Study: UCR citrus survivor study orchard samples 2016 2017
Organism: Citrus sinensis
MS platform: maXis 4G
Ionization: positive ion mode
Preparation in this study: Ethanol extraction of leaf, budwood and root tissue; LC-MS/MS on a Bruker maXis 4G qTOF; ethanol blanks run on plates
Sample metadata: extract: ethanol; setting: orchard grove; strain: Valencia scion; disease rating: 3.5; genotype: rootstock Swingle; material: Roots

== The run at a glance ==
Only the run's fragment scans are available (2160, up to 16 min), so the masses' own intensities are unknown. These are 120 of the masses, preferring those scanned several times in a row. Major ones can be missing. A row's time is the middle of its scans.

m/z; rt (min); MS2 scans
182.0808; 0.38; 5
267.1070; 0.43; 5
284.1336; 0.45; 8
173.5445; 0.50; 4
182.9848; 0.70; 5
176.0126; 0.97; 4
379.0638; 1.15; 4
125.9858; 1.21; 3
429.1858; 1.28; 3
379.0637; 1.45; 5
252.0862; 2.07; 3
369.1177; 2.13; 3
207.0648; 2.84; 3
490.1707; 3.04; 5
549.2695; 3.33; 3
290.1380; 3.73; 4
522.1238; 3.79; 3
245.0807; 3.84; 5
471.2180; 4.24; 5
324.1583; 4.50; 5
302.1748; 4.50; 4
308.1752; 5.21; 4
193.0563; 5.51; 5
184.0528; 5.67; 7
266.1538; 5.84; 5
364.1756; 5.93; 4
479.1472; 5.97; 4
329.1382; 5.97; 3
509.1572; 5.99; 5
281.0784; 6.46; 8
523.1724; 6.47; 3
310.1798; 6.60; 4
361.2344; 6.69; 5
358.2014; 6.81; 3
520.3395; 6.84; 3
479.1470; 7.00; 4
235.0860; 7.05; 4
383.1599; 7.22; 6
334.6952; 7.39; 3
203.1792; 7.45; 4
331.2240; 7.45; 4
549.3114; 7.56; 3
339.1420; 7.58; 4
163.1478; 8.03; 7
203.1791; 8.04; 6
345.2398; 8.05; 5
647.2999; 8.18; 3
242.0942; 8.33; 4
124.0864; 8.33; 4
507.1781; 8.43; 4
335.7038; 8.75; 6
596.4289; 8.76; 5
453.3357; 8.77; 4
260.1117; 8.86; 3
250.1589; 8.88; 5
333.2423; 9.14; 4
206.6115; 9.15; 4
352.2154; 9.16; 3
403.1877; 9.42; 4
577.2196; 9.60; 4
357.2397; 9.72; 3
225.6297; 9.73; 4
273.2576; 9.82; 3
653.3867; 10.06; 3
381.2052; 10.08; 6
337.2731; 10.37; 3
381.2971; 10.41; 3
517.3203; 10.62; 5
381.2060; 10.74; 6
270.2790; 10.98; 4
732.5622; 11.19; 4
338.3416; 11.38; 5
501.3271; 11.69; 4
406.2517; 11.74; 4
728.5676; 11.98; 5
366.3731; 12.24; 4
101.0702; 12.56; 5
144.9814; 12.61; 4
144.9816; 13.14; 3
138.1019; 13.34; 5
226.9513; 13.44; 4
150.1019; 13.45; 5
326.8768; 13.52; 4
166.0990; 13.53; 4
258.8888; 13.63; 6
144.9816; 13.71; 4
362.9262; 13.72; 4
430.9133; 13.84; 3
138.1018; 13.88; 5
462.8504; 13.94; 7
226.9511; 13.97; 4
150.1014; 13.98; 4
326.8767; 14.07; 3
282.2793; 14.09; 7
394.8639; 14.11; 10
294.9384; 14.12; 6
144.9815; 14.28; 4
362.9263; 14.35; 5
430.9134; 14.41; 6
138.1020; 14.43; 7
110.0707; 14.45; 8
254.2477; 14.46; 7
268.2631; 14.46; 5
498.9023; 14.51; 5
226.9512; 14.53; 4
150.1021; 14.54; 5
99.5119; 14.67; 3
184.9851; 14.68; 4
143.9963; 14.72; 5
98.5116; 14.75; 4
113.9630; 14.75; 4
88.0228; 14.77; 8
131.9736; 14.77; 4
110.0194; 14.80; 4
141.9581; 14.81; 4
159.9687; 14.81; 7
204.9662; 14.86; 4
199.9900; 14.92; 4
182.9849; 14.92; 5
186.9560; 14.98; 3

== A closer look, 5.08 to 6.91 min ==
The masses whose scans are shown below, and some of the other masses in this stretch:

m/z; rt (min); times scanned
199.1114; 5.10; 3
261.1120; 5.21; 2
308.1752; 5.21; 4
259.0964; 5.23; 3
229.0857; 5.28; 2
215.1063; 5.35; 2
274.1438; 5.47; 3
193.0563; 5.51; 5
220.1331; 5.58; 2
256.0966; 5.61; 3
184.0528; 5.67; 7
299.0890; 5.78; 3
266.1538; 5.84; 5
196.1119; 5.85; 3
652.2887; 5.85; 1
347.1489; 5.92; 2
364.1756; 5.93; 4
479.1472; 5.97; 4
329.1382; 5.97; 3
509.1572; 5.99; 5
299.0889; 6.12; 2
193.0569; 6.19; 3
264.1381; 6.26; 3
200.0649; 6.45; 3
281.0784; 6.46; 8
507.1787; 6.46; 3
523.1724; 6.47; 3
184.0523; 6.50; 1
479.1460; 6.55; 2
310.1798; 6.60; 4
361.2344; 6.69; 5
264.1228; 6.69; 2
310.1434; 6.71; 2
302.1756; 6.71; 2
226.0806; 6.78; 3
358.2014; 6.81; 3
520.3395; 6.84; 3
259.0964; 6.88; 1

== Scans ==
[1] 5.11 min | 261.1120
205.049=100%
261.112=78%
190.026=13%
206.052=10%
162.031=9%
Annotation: Composition C15H17O4+; not identified further. (p = 1.00) Class: Coumarins and derivatives.

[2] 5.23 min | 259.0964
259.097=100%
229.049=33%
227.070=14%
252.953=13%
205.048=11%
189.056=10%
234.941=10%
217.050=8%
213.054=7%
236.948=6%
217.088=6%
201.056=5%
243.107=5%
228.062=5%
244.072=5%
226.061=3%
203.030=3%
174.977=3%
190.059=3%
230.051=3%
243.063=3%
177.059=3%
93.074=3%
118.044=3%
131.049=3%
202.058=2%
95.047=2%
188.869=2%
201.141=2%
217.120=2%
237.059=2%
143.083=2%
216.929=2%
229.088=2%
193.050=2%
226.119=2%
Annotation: Composition C15H15O4+; not identified further. (p = 1.00). Class: Coumarins and derivatives.
Candidates for C15H14O4 [M+H]+, with the chance of each: 5-Methoxyseselin, COc1cc2c(c3oc(=O)ccc13)C=CC(C)(C)O2, p=0.06; Alloxanthoxyletin, COc1cc2oc(=O)ccc2c2c1C=CC(C)(C)O2, p=0.05; Xanthoxyletin, COc1c2c(cc3oc(=O)ccc13)OC(C)(C)C=C2, p=0.05; something else, p=0.84

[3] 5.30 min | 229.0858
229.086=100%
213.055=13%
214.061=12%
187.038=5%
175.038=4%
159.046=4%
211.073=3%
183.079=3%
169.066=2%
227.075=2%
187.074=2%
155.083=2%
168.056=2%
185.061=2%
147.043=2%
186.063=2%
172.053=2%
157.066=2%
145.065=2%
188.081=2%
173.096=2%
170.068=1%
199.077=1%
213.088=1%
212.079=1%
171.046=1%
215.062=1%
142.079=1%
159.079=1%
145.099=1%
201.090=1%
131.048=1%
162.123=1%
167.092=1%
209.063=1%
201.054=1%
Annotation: Composition C14H13O3+; not identified further. (p = 1.00)

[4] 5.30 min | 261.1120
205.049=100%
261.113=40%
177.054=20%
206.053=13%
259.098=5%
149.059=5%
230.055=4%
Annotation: Composition C15H17O4+; not identified further. (p = 1.00) Class: Coumarins and derivatives.

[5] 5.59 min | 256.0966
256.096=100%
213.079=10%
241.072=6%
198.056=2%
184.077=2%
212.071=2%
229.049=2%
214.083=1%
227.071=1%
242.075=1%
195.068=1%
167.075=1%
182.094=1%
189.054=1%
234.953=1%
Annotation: Ion C15H14NO3+, likely [M+H]+ of C15H13NO3; structure open. (p = 0.97)

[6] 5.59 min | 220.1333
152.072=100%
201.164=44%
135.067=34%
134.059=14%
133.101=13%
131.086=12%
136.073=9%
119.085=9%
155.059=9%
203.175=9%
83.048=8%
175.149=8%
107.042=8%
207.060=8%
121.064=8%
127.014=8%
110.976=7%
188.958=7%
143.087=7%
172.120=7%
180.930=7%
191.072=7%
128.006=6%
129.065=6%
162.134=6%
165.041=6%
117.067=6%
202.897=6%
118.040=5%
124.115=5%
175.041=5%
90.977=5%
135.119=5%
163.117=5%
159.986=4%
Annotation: Composition C13H18NO2+; not identified further. (p = 0.95)

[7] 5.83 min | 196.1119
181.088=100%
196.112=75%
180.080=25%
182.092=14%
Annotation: Ion C14H14N+, likely [M+H]+ of C14H13N; structure open. (p = 0.95)

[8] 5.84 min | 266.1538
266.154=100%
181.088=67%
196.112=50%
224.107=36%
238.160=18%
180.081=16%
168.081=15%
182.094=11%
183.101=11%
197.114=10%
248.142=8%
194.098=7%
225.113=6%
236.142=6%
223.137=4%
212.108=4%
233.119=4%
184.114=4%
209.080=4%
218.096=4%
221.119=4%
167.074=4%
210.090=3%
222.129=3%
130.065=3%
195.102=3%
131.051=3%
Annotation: Composition C18H20NO+; not identified further. (p = 1.00)

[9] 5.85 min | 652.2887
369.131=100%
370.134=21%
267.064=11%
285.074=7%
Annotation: Tentative formulas, best first: C39H42NO8+, score 0.16.

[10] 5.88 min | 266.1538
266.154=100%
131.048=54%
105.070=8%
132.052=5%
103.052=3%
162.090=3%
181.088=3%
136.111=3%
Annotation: Composition C18H20NO+; not identified further. (p = 1.00) Class: Cinnamic acids and derivatives.

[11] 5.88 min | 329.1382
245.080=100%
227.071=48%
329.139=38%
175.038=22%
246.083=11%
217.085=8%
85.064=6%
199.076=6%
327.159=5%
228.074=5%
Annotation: Composition C19H21O5+; not identified further. (p = 1.00). Class: Coumarins and derivatives.
Candidates for C19H22O6 [M+H-H2O]+, with the chance of each: CC(C)CC(=O)OC1C(O)c2c(ccc3ccc(=O)oc23)OC1(C)C, p=0.13; something else, p=0.87

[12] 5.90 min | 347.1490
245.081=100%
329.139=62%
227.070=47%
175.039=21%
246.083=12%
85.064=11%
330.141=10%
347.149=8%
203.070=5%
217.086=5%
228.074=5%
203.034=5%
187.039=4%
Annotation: Composition C19H23O6+; not identified further. (p = 1.00)

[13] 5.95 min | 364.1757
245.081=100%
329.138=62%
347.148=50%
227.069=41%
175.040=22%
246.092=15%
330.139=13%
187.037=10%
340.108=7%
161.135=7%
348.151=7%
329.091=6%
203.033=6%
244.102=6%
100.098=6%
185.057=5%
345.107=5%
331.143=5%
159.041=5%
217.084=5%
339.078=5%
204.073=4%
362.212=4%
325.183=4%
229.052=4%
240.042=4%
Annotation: Ion C19H26NO6+, likely [M+NH4]+ of C19H22O6; structure open. (p = 0.94).
Candidates for C19H22O6 [M+NH4]+, with the chance of each: CC(C)CC(=O)OC1C(O)c2c(ccc3ccc(=O)oc23)OC1(C)C, p=0.34; CC(C)CC(=O)OC1c2c(ccc3ccc(=O)oc23)OC(C)(C)C1O, p=0.08; CCC(C)C(=O)OC1C(O)c2c(ccc3ccc(=O)oc23)OC1(C)C, p=0.06; CCC(C)C(=O)OC1c2c(ccc3ccc(=O)oc23)OC(C)(C)C1O, p=0.03; something else, p=0.49

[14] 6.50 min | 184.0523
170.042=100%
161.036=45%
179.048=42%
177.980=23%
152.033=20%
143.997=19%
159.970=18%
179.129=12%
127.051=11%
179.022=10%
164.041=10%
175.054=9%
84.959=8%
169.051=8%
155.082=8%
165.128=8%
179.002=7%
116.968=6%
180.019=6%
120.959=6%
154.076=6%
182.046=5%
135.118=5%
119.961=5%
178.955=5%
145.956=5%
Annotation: Not annotated.

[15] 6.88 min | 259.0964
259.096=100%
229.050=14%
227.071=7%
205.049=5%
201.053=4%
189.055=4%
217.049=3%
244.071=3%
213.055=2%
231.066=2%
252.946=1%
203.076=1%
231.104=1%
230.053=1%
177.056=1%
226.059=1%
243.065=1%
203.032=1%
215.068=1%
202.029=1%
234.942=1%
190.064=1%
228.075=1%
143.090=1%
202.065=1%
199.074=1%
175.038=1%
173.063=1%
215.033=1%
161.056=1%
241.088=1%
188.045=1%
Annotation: Composition C15H15O4+; not identified further. (p = 1.00) Class: Coumarins and derivatives.

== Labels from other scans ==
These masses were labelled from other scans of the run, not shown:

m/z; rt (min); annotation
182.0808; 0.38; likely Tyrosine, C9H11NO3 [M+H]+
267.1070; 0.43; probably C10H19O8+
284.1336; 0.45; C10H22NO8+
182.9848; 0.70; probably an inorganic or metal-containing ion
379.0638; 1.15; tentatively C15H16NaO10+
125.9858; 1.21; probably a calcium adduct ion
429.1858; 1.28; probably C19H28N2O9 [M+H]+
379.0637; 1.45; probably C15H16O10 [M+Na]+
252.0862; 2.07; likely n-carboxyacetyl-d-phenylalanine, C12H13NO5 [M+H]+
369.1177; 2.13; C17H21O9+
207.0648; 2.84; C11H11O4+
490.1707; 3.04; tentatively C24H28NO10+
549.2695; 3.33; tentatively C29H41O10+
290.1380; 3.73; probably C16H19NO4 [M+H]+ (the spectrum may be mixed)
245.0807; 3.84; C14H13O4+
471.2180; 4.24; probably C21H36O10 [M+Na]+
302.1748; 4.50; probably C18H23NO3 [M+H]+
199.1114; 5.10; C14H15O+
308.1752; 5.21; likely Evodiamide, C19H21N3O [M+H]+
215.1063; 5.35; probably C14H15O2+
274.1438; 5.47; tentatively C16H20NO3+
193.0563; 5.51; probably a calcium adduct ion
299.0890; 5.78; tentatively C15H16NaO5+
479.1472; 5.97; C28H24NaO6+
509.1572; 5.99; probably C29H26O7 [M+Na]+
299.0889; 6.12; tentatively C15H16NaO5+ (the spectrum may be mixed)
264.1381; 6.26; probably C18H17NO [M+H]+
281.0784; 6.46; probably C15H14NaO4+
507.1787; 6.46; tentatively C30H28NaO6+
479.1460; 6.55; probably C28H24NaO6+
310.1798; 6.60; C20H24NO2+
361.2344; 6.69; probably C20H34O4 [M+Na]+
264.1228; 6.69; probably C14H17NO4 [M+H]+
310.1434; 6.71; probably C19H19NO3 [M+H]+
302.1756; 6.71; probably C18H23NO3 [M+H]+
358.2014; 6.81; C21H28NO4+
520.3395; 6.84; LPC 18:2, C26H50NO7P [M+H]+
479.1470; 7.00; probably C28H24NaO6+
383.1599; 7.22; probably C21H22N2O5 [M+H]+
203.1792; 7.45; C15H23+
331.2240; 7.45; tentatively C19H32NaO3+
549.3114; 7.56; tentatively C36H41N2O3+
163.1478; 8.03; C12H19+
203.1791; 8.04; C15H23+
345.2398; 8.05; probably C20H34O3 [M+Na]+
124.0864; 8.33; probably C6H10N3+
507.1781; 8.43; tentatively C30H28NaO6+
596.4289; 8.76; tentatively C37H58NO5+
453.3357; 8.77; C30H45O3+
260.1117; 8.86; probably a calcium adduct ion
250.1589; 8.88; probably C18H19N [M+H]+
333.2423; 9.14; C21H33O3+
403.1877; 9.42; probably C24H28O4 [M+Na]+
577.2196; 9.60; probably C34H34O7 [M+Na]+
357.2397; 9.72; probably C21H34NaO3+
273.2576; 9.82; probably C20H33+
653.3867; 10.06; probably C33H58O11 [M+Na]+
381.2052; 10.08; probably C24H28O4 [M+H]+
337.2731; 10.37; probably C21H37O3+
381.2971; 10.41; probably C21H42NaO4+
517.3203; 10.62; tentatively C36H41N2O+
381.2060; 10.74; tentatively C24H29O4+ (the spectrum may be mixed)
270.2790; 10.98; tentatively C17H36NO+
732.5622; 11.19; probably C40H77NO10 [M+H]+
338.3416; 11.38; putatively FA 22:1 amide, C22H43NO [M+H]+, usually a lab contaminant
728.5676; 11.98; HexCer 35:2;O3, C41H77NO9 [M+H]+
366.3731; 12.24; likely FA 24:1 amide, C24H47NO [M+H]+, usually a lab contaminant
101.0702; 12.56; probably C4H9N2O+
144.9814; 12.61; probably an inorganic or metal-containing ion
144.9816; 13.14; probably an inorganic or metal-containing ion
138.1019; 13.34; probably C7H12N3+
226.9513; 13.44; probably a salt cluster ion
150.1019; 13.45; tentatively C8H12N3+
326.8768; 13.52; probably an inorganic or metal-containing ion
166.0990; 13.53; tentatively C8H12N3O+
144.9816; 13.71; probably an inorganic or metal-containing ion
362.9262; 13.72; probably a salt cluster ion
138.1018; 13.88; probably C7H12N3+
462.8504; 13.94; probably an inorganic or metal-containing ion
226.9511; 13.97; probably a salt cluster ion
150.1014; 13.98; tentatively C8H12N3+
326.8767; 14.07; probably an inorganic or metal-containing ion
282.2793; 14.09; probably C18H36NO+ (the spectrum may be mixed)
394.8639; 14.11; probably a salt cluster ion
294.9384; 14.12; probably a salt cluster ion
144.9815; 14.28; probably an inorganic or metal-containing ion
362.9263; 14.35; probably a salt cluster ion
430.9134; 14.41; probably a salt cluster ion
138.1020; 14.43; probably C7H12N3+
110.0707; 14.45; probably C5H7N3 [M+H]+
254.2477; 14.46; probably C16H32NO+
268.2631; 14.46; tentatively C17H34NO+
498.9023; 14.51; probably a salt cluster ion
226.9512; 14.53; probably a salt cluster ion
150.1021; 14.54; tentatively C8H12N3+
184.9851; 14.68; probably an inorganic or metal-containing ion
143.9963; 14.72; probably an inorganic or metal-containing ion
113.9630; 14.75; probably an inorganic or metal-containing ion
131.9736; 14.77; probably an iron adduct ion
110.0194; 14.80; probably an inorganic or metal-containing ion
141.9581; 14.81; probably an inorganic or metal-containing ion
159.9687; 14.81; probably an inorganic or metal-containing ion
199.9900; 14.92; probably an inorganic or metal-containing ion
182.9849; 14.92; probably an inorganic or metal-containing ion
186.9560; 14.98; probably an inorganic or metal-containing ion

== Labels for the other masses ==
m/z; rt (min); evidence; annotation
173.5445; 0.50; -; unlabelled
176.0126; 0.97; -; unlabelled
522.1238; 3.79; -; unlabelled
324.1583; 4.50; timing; probably [M+Na]+ of the molecule that gives 302.1748 (C18H23NO3)
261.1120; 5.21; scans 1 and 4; C15H17O4+
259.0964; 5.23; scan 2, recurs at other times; C15H15O4+ (perhaps background, or a peak's tail)
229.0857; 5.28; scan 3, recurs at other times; C14H13O3+ (perhaps background, or a peak's tail)
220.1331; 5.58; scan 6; C13H18NO2+
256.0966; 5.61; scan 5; probably C15H13NO3 [M+H]+
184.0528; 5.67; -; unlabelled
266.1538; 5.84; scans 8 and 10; C18H20NO+
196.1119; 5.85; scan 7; probably C14H13N [M+H]+
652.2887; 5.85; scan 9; unlabelled
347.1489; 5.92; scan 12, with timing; probably [M+H]+ of the molecule that gives 364.1756 (C19H22O6)
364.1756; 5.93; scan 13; probably C19H22O6 [M+NH4]+
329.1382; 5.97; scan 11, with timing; probably [M+H-H2O]+ of the molecule that gives 364.1756 (C19H22O6)
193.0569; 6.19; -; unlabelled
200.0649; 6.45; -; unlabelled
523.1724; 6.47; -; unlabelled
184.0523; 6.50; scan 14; unlabelled
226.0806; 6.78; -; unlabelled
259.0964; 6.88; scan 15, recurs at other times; C15H15O4+ (perhaps background, or a peak's tail)
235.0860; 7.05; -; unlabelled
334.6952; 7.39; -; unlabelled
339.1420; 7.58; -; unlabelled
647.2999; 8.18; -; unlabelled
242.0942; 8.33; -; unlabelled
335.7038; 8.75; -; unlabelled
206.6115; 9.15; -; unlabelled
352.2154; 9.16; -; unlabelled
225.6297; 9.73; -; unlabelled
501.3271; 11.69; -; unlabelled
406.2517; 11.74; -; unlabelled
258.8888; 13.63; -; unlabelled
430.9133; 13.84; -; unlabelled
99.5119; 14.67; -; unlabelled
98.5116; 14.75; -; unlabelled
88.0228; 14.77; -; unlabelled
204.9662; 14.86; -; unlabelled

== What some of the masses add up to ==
- At 4.50 min, 2 masses probably come from one molecule, C18H23NO3: 302.1748 [M+H]+ and 324.1583 [M+Na]+.
- At 5.93 min, 3 masses probably come from one molecule, C19H22O6: 364.1756 [M+NH4]+, 347.1489 [M+H]+ and 329.1382 [M+H-H2O]+.